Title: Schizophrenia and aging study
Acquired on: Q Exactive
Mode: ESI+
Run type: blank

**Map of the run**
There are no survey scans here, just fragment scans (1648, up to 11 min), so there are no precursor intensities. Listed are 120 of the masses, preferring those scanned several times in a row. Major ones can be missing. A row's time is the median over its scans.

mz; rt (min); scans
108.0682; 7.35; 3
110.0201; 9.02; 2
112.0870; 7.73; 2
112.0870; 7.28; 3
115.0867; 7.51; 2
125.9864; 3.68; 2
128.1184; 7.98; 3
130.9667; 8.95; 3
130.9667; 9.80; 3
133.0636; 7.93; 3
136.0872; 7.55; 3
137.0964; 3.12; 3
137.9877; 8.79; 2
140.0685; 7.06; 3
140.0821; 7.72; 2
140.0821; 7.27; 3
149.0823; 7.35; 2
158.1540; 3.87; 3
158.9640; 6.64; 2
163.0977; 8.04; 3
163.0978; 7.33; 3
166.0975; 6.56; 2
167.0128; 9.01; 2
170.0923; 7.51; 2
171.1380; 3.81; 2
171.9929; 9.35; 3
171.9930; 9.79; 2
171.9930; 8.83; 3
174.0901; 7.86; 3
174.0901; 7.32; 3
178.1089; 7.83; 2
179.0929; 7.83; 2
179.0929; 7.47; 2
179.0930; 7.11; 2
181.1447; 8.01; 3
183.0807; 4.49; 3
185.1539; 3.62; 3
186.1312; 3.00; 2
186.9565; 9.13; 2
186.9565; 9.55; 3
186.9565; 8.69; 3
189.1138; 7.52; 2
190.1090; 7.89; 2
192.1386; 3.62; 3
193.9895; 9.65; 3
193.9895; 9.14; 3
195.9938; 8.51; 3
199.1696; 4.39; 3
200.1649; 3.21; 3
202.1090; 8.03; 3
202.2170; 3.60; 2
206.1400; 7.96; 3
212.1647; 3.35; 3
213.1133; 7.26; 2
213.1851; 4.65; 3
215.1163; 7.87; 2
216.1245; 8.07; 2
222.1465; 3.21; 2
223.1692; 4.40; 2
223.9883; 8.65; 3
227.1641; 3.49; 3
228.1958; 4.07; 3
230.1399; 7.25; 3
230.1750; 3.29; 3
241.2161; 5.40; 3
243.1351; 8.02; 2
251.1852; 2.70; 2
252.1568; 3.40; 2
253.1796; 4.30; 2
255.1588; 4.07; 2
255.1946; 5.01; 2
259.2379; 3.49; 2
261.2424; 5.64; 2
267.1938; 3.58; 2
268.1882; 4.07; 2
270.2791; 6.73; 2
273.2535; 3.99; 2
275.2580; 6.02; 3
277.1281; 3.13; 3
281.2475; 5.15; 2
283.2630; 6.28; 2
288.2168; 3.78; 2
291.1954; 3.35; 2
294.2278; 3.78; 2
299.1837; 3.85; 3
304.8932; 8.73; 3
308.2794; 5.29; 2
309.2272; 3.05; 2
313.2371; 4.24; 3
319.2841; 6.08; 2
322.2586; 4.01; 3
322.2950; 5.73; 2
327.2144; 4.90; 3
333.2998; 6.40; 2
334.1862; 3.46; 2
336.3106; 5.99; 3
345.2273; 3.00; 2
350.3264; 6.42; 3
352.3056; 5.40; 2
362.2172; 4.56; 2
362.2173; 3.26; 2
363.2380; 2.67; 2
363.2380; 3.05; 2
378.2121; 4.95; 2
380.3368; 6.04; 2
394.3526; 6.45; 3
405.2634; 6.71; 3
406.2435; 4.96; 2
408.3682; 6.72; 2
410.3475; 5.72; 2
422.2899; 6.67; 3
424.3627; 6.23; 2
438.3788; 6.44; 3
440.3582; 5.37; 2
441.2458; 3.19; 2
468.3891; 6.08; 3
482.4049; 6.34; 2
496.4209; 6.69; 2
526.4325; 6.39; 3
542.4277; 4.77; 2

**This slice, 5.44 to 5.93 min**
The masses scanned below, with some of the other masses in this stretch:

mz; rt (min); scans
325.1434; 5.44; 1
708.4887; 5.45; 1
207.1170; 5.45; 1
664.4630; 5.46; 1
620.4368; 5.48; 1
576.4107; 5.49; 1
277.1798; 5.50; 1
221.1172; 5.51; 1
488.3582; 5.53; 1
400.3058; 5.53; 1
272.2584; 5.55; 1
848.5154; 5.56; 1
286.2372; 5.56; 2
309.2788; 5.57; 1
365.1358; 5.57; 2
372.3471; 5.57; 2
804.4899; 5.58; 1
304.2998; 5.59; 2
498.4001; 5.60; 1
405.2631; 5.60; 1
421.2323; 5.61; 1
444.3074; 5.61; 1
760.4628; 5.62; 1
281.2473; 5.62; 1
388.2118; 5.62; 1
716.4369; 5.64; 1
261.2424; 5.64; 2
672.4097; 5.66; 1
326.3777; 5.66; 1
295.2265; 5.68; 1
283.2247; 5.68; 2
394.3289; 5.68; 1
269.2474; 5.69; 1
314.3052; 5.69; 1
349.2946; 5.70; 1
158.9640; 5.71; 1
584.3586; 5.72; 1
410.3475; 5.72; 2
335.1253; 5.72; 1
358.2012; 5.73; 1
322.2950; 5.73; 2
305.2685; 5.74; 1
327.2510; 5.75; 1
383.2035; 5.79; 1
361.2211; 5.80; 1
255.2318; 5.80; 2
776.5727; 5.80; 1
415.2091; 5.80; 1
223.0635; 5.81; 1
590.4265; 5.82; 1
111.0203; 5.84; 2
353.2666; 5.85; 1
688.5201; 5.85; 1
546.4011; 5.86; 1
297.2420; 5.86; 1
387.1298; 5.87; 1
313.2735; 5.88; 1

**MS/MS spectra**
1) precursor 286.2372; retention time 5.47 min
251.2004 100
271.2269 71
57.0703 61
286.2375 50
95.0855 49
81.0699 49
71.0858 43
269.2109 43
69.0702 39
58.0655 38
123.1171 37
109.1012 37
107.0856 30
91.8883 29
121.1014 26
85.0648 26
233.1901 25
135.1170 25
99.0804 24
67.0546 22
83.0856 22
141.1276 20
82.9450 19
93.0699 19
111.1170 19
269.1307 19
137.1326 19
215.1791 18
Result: The ion is C16H32NO3+. Confidence 0.99.
Annotated peaks:
57.0703: C4H9+
67.0546: C5H7+
69.0702: C5H9+
71.0858: C5H11+
81.0699: C6H9+
83.0856: C6H11+
85.0648: C5H9O+
93.0699: C7H9+
95.0855: C7H11+
99.0804: C6H11O+
107.0856: C8H11+
109.1012: C8H13+
111.1170: C8H15+
121.1014: C9H13+
123.1171: C9H15+
135.1170: C10H15+
137.1326: C10H17+
141.1276: C9H17O+
215.1791: C16H23+
233.1901: C16H25O+ (loss of 2 H2O + NH3)
251.2004: C16H27O2+ (loss of H2O + NH3)
269.2109: C16H29O3+ (loss of NH3)
286.2375: C16H32NO3+ precursor

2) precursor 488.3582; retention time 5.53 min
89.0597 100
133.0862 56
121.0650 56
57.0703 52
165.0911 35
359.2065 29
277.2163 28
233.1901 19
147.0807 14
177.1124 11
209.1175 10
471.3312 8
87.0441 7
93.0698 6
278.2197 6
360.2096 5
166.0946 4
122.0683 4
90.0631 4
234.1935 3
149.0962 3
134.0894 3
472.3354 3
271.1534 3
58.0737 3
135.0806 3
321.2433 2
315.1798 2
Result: [M+NH4]+ of C26H46O7, probably CC(C)(C)CC(C)(C)c1ccc(OCCOCCOCCOCCOCCOCCO)cc1. Confidence 0.78.
Ranked candidates for C26H46O7 [M+NH4]+:
CC(C)(C)CC(C)(C)c1ccc(OCCOCCOCCOCCOCCOCCO)cc1: 0.78
other: 0.22
Annotated peaks:
57.0703: C4H9+ (*C(C)(C)C)
87.0441: C4H7O2+
93.0698: C7H9+
121.0650: C8H9O+
147.0807: C10H11O+
165.0911: C10H13O2+
209.1175: C12H17O3+
233.1901: C16H25O+ (*CCOc1ccc(C(C)(C)CC(C)(C)C)cc1)
359.2065: C18H31O7+ (*c1ccc(OCCOCCOCCOCCOCCOCCO)cc1)
471.3312: C26H47O7+ (loss of NH3)

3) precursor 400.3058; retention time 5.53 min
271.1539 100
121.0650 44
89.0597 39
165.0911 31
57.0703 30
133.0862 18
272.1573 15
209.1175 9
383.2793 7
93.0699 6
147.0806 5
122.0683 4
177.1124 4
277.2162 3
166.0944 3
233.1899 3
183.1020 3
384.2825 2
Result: [M+NH4]+ of C22H38O5, probably Triton X-45(n=4), CC(C)(C)CC(C)(C)c1ccc(OCCOCCOCCOCCO)cc1. Confidence 0.79.
Ranked candidates for C22H38O5 [M+NH4]+:
Triton X-45(n=4), CC(C)(C)CC(C)(C)c1ccc(OCCOCCOCCOCCO)cc1: 0.79
other: 0.21
Annotated peaks:
57.0703: C4H9+ (*C(C)(C)C)
93.0699: C7H9+
121.0650: C8H9O+
147.0806: C10H11O+
165.0911: C10H13O2+
209.1175: C12H17O3+
271.1539: C14H23O5+ (*c1ccc(OCCOCCOCCOCCO)cc1)
383.2793: C22H39O5+ (loss of NH3)

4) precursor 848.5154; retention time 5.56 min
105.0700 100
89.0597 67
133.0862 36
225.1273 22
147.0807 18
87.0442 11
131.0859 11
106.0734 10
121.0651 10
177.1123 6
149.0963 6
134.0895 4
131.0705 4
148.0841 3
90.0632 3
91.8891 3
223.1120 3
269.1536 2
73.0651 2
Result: Likely formula C46H70O13 ([M+NH4]+, ion C46H74NO13+). Confidence 0.72.
Ranked candidates for C46H70O13 [M+NH4]+:
CC(OCCOCCOCCOCCOCCOCCOCCOCCOCCOCCOCCOCCOc1ccc(C(C)c2ccccc2)cc1)c1ccccc1 (in silico): 0.11
other: 0.89
Annotated peaks:
87.0442: C4H7O2+
105.0700: C8H9+
121.0651: C8H9O+
131.0705: C6H11O3+
131.0859: C10H11+
147.0807: C10H11O+
149.0963: C10H13O+
225.1273: C16H17O+

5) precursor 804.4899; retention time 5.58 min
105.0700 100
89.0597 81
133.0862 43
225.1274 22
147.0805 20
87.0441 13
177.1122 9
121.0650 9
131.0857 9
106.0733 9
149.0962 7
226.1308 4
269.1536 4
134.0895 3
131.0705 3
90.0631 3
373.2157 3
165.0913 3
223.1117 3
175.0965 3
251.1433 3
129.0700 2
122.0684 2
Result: Likely formula C44H66O12 ([M+NH4]+, ion C44H70NO12+). Confidence 0.72.
Annotated peaks:
87.0441: C4H7O2+
105.0700: C8H9+
121.0650: C8H9O+
131.0857: C10H11+
147.0805: C10H11O+
149.0962: C10H13O+
225.1274: C16H17O+

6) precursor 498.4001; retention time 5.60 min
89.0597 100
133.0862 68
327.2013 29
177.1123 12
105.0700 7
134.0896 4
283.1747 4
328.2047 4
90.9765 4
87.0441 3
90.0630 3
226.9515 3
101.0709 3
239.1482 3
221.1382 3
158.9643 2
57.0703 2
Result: [M+NH4]+ of C25H52O8; a weak lead is CCCCCCCCCCCOCCOCCOCCOCCOCCOCCOCCO or something close to it. Confidence 0.53.
Annotated peaks:
89.0597: C4H9O2+
105.0700: C8H9+
133.0862: C6H13O3+
177.1123: C8H17O4+
327.2013: C14H31O8+

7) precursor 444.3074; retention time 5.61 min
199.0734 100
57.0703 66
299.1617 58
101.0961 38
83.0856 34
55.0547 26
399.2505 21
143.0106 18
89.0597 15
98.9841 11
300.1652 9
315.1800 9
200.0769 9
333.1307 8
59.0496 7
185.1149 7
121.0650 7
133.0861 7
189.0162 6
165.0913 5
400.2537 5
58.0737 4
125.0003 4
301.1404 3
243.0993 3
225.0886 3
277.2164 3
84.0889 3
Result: Likely formula C20H43O7P ([M+NH4]+, ion C20H47NO7P+). Confidence 0.85.
Annotated peaks:
55.0547: C4H7+
57.0703: C4H9+
59.0496: C3H7O+
83.0856: C6H11+
89.0597: C4H9O2+
98.9841: H4O4P+
101.0961: C6H13O+
121.0650: C8H9O+
133.0861: C6H13O3+
143.0106: C2H8O5P+
165.0913: C10H13O2+
189.0162: C3H10O7P+
199.0734: C6H16O5P+
299.1617: C12H28O6P+
399.2505: C18H40O7P+ (loss of C2H7N)

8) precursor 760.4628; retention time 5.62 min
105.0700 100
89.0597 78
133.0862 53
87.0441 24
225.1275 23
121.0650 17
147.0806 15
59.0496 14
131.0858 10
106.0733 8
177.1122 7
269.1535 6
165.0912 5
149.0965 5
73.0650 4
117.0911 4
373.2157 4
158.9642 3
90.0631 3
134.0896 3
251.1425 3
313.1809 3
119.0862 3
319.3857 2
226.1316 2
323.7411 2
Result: Small ions: 133.0862 C6H13O3+, 131.0858 C10H11+, 121.0650 C8H9O+, 105.0700 C8H9+, 89.0597 C4H9O2+, 87.0441 C4H7O2+, 59.0496 C3H7O+. Commonly read as 133.0862 (polyethylene glycol unit), 89.0597 (polyethylene glycol unit), though other structures fit. No formula scored well. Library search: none.

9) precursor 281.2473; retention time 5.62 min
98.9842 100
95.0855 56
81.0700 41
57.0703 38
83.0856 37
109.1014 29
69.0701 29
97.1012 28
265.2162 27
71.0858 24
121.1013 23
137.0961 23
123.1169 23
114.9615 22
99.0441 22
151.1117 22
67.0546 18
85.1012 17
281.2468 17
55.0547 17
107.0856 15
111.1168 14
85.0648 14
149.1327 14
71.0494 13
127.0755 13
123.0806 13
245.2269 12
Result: The ion is C18H33O2+. Confidence 1.00.
Annotated peaks:
55.0547: C4H7+
57.0703: C4H9+
67.0546: C5H7+
69.0701: C5H9+
71.0494: C4H7O+
71.0858: C5H11+
81.0700: C6H9+
83.0856: C6H11+
85.0648: C5H9O+
85.1012: C6H13+
95.0855: C7H11+
97.1012: C7H13+
99.0441: C5H7O2+
107.0856: C8H11+
109.1014: C8H13+
111.1168: C8H15+
121.1013: C9H13+
123.0806: C8H11O+
123.1169: C9H15+
127.0755: C7H11O2+
137.0961: C9H13O+
149.1327: C11H17+
151.1117: C10H15O+
245.2269: C18H29+ (loss of 2 H2O)
265.2162: C17H29O2+ (loss of CH4)
281.2468: C18H33O2+ precursor

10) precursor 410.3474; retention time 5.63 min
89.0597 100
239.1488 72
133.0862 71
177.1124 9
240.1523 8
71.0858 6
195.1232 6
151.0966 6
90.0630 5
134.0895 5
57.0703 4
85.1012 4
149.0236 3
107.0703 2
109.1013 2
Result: Likely formula C21H44O6 ([M+NH4]+, ion C21H48NO6+). Confidence 0.98. Likely class: Organooxygen compounds.
Ranked candidates for C21H44O6 [M+NH4]+:
2-[2-[2-[2-(2-undecoxyethoxy)ethoxy]ethoxy]ethoxy]ethanol, CCCCCCCCCCCOCCOCCOCCOCCOCCO: 0.43
CCCCCCCCCC(C)OCCOCCOCCOCCOCCO: 0.19
CCCCCCCCC(CC)OCCOCCOCCOCCOCCO: 0.06
other: 0.32
Annotated peaks:
57.0703: C4H9+
71.0858: C5H11+
151.0966: C6H15O4+
195.1232: C8H19O5+
239.1488: C10H23O6+

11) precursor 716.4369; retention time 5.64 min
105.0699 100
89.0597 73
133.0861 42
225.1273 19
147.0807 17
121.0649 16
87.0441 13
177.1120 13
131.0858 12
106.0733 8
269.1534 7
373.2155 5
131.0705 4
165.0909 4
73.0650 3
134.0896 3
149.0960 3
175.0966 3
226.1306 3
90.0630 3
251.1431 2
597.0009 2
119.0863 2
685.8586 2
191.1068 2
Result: Tentative composition C40H62NO10+. Confidence 0.57.
Annotated peaks:
87.0441: C4H7O2+
105.0699: C8H9+
121.0649: C8H9O+
131.0705: C6H11O3+
131.0858: C10H11+
147.0807: C10H11O+
165.0909: C10H13O2+
225.1273: C16H17O+
269.1534: C18H21O2+
373.2155: C26H29O2+

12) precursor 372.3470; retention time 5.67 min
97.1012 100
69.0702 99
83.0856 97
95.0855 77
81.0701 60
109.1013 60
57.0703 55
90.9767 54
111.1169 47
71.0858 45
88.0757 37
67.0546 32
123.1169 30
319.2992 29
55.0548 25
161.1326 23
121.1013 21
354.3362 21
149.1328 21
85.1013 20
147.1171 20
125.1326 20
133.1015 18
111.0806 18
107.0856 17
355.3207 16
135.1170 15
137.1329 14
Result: The ion is C22H46NO3+. Confidence 0.99.
Annotated peaks:
55.0548: C4H7+
57.0703: C4H9+
67.0546: C5H7+
69.0702: C5H9+
71.0858: C5H11+
81.0701: C6H9+
83.0856: C6H11+
85.1013: C6H13+
95.0855: C7H11+
97.1012: C7H13+
107.0856: C8H11+
109.1013: C8H13+
111.0806: C7H11O+
111.1169: C8H15+
121.1013: C9H13+
123.1169: C9H15+
125.1326: C9H17+
133.1015: C10H13+
135.1170: C10H15+
137.1329: C10H17+
147.1171: C11H15+
149.1328: C11H17+
161.1326: C12H17+
319.2992: C22H39O+ (loss of 2 H2O + NH3)
354.3362: C22H44NO2+ (loss of H2O)
355.3207: C22H43O3+ (loss of NH3)

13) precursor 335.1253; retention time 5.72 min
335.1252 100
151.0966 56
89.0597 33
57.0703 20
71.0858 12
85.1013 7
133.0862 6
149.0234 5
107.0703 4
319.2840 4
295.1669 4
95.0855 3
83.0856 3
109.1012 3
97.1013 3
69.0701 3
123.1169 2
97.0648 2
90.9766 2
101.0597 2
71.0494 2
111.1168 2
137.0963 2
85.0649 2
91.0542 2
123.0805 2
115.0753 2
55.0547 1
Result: The ion is C19H20NaO4+. This ion alone may not settle the call. Confidence 0.92.
Annotated peaks:
57.0703: C4H9+
69.0701: C5H9+
71.0858: C5H11+
83.0856: C6H11+
85.1013: C6H13+
95.0855: C7H11+
97.1013: C7H13+
107.0703: C4H11O3+
109.1012: C8H13+
149.0234: C8H5O3+
335.1252: C19H20NaO4+ precursor

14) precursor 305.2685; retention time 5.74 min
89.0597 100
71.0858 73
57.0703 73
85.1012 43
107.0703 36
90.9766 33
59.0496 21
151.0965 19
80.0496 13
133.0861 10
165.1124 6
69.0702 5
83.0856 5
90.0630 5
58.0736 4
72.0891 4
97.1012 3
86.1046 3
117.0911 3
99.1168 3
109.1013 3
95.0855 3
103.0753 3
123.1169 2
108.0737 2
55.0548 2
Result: [M+H]+ of C17H36O4; a weak lead is 2-[2-(2-undecoxyethoxy)ethoxy]ethanol, CCCCCCCCCCCOCCOCCOCCO or something close to it. Confidence 0.68. Likely class: Organooxygen compounds.
Annotated peaks:
57.0703: C4H9+
59.0496: C3H7O+
69.0702: C5H9+
71.0858: C5H11+
83.0856: C6H11+
85.1012: C6H13+
107.0703: C4H11O3+
151.0965: C6H15O4+
165.1124: C7H17O4+

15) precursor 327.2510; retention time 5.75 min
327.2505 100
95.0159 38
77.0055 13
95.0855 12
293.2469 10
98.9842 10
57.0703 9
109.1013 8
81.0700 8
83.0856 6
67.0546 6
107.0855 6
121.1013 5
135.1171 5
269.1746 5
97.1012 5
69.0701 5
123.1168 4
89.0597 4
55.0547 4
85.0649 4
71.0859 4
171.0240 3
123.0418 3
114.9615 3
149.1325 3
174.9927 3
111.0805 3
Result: Elutes with scan 14, and together they fit one molecule, C17H36O4, as [M+H]+ there and [M+Na]+ here. That would make the ion C17H36NaO4+.
Annotated peaks:
55.0547: C4H7+
57.0703: C4H9+
67.0546: C5H7+
69.0701: C5H9+
71.0859: C5H11+
81.0700: C6H9+
83.0856: C6H11+
85.0649: C5H9O+
95.0855: C7H11+
97.1012: C7H13+
107.0855: C8H11+
109.1013: C8H13+
111.0805: C7H11O+
121.1013: C9H13+
123.1168: C9H15+
135.1171: C10H15+
149.1325: C11H17+
327.2505: C17H36NaO4+ precursor

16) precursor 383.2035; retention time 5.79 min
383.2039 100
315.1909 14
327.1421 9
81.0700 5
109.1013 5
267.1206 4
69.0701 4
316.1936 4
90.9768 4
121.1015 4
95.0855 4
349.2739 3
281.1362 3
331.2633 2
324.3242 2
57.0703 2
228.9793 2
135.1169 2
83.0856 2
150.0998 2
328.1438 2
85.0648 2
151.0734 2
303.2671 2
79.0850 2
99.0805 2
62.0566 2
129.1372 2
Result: Tentative composition C18H32NaO7+. This scan alone may not settle the call. Confidence 0.75.
Annotated peaks:
57.0703: C4H9+
69.0701: C5H9+
81.0700: C6H9+
83.0856: C6H11+
85.0648: C5H9O+
95.0855: C7H11+
99.0805: C6H11O+
109.1013: C8H13+
121.1015: C9H13+
135.1169: C10H15+
151.0734: C7H12NaO2+
267.1206: C12H20NaO5+
281.1362: C13H22NaO5+
327.1421: C14H24NaO7+ (loss of C4H8)
383.2039: C18H32NaO7+ precursor

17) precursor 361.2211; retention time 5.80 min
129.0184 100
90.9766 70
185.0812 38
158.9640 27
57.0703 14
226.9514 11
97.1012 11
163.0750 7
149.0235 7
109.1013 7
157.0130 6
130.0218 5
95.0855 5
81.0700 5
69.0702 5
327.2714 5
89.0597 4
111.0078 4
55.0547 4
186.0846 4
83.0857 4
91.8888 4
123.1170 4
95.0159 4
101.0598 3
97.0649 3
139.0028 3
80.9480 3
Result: Tentative composition C18H33O7+. This ion alone may not settle the call. Confidence 0.55.
Annotated peaks:
55.0547: C4H7+
57.0703: C4H9+
69.0702: C5H9+
81.0700: C6H9+
89.0597: C4H9O2+
95.0855: C7H11+
97.1012: C7H13+
109.1013: C8H13+
111.0078: C5H3O3+
129.0184: C5H5O4+
149.0235: C8H5O3+
157.0130: C6H5O5+
163.0750: C10H11O2+
185.0812: C9H13O4+

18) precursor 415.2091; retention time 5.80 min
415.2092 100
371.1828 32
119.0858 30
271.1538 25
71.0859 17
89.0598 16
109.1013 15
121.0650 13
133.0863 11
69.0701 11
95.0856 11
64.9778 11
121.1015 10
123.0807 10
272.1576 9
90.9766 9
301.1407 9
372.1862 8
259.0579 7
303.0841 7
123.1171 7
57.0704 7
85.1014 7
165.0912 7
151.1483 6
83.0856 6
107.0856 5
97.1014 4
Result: Tentative composition C22H32NaO6+. Confidence 0.88.
Annotated peaks:
57.0704: C4H9+
69.0701: C5H9+
71.0859: C5H11+
83.0856: C6H11+
85.1014: C6H13+
95.0856: C7H11+
97.1014: C7H13+
107.0856: C8H11+
109.1013: C8H13+
119.0858: C9H11+
121.0650: C8H9O+
121.1015: C9H13+
123.0807: C8H11O+
123.1171: C9H15+
151.1483: C11H19+
165.0912: C10H13O2+
259.0579: C12H12NaO5+
271.1538: C14H23O5+
301.1407: C16H22NaO4+
303.0841: C14H16NaO6+
371.1828: C20H28NaO5+ (loss of C2H4O)
415.2092: C22H32NaO6+ precursor

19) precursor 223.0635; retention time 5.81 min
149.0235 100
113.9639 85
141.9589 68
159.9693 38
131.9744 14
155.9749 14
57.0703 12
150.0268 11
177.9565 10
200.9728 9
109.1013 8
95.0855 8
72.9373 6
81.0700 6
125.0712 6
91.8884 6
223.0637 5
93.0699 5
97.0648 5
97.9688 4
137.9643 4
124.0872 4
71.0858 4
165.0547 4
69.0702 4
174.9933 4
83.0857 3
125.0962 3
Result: Likely inorganic or metal-containing ion. Confidence 0.80.

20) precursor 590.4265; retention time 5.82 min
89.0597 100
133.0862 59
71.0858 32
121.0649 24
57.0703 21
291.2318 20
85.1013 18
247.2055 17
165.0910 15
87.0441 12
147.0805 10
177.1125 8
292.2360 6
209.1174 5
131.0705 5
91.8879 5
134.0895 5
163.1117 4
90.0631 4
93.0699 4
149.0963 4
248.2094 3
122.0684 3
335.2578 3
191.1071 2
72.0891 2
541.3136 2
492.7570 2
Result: [M+NH4]+ of C31H56O9; a weak lead is CCCCCCCCCc1ccc(OCCOCCOCCOCCOCCOCCOCCOCCO)cc1 or something close to it. Confidence 0.53.
Ranked candidates for C31H56O9 [M+NH4]+:
CCCCCCCCCc1ccc(OCCOCCOCCOCCOCCOCCOCCOCCO)cc1: 0.42
CCCCCCC(C)(C)c1ccc(OCCOCCOCCOCCOCCOCCOCCOCCO)cc1: 0.07
CCC(C)CCC(CC)c1ccc(OCCOCCOCCOCCOCCOCCOCCOCCO)cc1: 0.03
other: 0.48
Annotated peaks:
57.0703: C4H9+
71.0858: C5H11+
85.1013: C6H13+
87.0441: C4H7O2+
121.0649: C8H9O+
131.0705: C6H11O3+
147.0805: C10H11O+
163.1117: C11H15O+
165.0910: C10H13O2+
209.1174: C12H17O3+
247.2055: C17H27O+
291.2318: C19H31O2+

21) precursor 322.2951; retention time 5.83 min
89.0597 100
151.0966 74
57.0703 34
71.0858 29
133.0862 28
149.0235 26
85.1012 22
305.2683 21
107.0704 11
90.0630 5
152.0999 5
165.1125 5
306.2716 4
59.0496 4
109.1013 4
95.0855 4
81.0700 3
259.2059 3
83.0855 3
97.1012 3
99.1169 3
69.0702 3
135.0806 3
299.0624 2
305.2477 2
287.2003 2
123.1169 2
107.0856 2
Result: Comes out with scan 14, and the two masses fit one molecule, C17H36O4, as [M+H]+ there and [M+NH4]+ here. [M+NH4]+ of C17H36O4; probably 2-[2-(2-undecoxyethoxy)ethoxy]ethanol, CCCCCCCCCCCOCCOCCOCCO or a near isomer. Confidence 0.71. Likely class: Organooxygen compounds.
Annotated peaks:
57.0703: C4H9+
71.0858: C5H11+
85.1012: C6H13+
107.0704: C4H11O3+
151.0966: C6H15O4+
165.1125: C7H17O4+
305.2683: C17H37O4+ (loss of NH3)

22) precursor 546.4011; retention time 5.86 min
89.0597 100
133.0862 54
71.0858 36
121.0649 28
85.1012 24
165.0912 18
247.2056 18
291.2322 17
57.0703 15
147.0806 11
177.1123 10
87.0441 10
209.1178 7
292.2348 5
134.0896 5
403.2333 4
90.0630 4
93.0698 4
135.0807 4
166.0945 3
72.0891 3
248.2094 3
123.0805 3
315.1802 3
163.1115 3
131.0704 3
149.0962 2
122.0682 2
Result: [M+NH4]+ of C29H52O8; a weak lead is CCCCCCCCCc1ccc(OCCOCCOCCOCCOCCOCCOCCO)cc1 or something close to it. Confidence 0.52.
Ranked candidates for C29H52O8 [M+NH4]+:
CCCCCCCCCc1ccc(OCCOCCOCCOCCOCCOCCOCCO)cc1: 0.22
CCCCCCC(C)(C)c1ccc(OCCOCCOCCOCCOCCOCCOCCO)cc1: 0.18
other: 0.60
Annotated peaks:
57.0703: C4H9+
71.0858: C5H11+
85.1012: C6H13+
87.0441: C4H7O2+
121.0649: C8H9O+
147.0806: C10H11O+
165.0912: C10H13O2+
209.1178: C12H17O3+
247.2056: C17H27O+
291.2322: C19H31O2+
403.2333: C20H35O8+

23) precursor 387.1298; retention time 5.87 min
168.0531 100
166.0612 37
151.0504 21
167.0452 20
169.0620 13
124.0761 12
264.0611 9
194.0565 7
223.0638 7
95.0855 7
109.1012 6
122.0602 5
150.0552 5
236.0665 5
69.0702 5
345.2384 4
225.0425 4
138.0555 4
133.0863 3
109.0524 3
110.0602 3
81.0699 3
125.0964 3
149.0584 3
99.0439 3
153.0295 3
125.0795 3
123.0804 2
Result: [M+H]+ of C18H18N4O6; a weak lead is COc1ccc(N=NC(C(C)=O)C(=O)Nc2ccccc2OC)c([N+](=O)[O-])c1 or something close to it. Confidence 0.52.
Ranked candidates for C18H18N4O6 [M+H]+:
COc1ccc(N=NC(C(C)=O)C(=O)Nc2ccccc2OC)c([N+](=O)[O-])c1: 0.33
COc1cc([N+](=O)[O-])ccc1N=NC(C(C)=O)C(=O)Nc1ccccc1OC: 0.23
other: 0.44
Annotated peaks:
69.0702: C5H9+
95.0855: C7H11+
109.1012: C8H13+
122.0602: C7H8NO+
124.0761: C7H10NO+
138.0555: C7H8NO2+
150.0552: C8H8NO2+
151.0504: C7H7N2O2+
166.0612: C7H8N3O2+
167.0452: C7H7N2O3+
168.0531: C7H8N2O3+•
194.0565: C8H8N3O3+
236.0665: C10H10N3O4+
264.0611: C11H10N3O5+

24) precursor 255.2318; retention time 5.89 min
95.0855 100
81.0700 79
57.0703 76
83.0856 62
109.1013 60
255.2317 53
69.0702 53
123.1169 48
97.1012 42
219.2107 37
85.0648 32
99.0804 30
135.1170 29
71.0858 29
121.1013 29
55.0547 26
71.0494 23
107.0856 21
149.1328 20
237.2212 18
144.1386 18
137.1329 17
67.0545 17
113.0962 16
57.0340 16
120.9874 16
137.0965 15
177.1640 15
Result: The ion is C16H31O2+. Confidence 1.00.
Annotated peaks:
55.0547: C4H7+
57.0340: C3H5O+
57.0703: C4H9+
67.0545: C5H7+
69.0702: C5H9+
71.0494: C4H7O+
71.0858: C5H11+
81.0700: C6H9+
83.0856: C6H11+
85.0648: C5H9O+
95.0855: C7H11+
97.1012: C7H13+
99.0804: C6H11O+
107.0856: C8H11+
109.1013: C8H13+
113.0962: C7H13O+
121.1013: C9H13+
123.1169: C9H15+
135.1170: C10H15+
137.0965: C9H13O+
137.1329: C10H17+
177.1640: C13H21+
219.2107: C16H27+ (loss of 2 H2O)
237.2212: C16H29O+ (loss of H2O)
255.2317: C16H31O2+ precursor

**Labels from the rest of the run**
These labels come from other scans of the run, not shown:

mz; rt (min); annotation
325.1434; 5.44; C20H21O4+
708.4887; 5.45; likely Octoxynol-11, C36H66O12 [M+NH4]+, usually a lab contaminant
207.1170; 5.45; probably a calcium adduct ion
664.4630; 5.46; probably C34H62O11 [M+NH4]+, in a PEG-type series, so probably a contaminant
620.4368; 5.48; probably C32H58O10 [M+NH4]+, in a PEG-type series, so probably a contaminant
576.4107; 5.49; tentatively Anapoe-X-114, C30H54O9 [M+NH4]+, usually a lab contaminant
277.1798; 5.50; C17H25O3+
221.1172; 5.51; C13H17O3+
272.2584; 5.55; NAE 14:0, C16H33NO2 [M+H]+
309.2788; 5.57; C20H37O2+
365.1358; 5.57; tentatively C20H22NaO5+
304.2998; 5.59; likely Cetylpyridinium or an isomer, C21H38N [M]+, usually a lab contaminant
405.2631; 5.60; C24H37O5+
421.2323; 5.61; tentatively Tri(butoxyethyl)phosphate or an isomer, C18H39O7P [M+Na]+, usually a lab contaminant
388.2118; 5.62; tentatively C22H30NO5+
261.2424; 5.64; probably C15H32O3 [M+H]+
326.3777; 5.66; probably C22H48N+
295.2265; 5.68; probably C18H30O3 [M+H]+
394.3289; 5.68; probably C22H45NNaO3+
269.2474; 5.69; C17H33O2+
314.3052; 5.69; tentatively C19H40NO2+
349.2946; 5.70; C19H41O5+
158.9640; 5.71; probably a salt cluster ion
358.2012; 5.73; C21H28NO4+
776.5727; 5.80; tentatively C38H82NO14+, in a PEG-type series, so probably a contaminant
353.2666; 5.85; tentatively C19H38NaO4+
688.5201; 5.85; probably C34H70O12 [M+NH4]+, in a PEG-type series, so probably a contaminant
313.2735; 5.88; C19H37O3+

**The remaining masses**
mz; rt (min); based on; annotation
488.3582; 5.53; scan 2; likely CC(C)(C)CC(C)(C)c1ccc(OCCOCCOCCOCCOCCOCCO)cc1, C26H46O7 [M+NH4]+, usually a lab contaminant
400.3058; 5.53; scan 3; likely Triton X-45(n=4), C22H38O5 [M+NH4]+, usually a lab contaminant
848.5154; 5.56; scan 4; probably C46H70O13 [M+NH4]+, in a PEG-type series, so probably a contaminant
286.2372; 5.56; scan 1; C16H32NO3+
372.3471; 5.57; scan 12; C22H46NO3+
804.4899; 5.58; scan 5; probably C44H66O12 [M+NH4]+, in a PEG-type series, so probably a contaminant
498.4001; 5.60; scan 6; tentatively CCCCCCCCCCCOCCOCCOCCOCCOCCOCCOCCO or an isomer, C25H52O8 [M+NH4]+, usually a lab contaminant
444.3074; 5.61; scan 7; probably C20H43O7P [M+NH4]+
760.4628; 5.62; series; likely an ethoxylated polymer, one of a series with steps of C2H4O
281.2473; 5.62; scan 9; C18H33O2+
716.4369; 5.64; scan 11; tentatively C40H62NO10+, in a PEG-type series, so probably a contaminant
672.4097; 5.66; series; likely an ethoxylated polymer, one of a series with steps of C2H4O
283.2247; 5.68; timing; probably [M+Na]+ of the molecule that gives 261.2424 (C15H32O3)
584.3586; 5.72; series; likely an ethoxylated polymer, one of a series with steps of C2H4O
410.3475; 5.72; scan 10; probably C21H44O6 [M+NH4]+, in a PEG-type series, so probably a contaminant
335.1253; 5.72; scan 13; probably C19H20NaO4+
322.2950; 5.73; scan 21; likely 2-[2-(2-undecoxyethoxy)ethoxy]ethanol or an isomer, C17H36O4 [M+NH4]+, usually a lab contaminant
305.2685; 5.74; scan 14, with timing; probably [M+H]+ of the molecule that gives 322.2950 (likely 2-[2-(2-undecoxyethoxy)ethoxy]ethanol or an isomer), usually a lab contaminant
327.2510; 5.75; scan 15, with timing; probably [M+Na]+ of the molecule that gives 322.2950 (likely 2-[2-(2-undecoxyethoxy)ethoxy]ethanol or an isomer), usually a lab contaminant
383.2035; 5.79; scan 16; tentatively C18H32NaO7+
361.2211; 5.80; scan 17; tentatively C18H33O7+
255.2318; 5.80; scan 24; C16H31O2+
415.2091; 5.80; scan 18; tentatively C22H32NaO6+
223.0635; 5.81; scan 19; probably an inorganic or metal-containing ion
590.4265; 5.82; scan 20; tentatively CCCCCCCCCc1ccc(OCCOCCOCCOCCOCCOCCOCCOCCO)cc1 or an isomer, C31H56O9 [M+NH4]+, usually a lab contaminant
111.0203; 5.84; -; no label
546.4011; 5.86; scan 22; tentatively CCCCCCCCCc1ccc(OCCOCCOCCOCCOCCOCCOCCO)cc1 or an isomer, C29H52O8 [M+NH4]+, usually a lab contaminant
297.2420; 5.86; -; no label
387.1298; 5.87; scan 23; tentatively COc1ccc(N=NC(C(C)=O)C(=O)Nc2ccccc2OC)c([N+](=O)[O-])c1 or an isomer, C18H18N4O6 [M+H]+, usually a lab contaminant

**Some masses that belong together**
- At 5.64 min, 2 masses probably come from one molecule, C15H32O3: 261.2424 [M+H]+ and 283.2247 [M+Na]+.
- At 5.73 min, 3 masses probably come from one molecule, likely 2-[2-(2-undecoxyethoxy)ethoxy]ethanol or an isomer (C17H36O4), usually a lab contaminant: 322.2950 [M+NH4]+, 305.2685 [M+H]+ and 327.2510 [M+Na]+.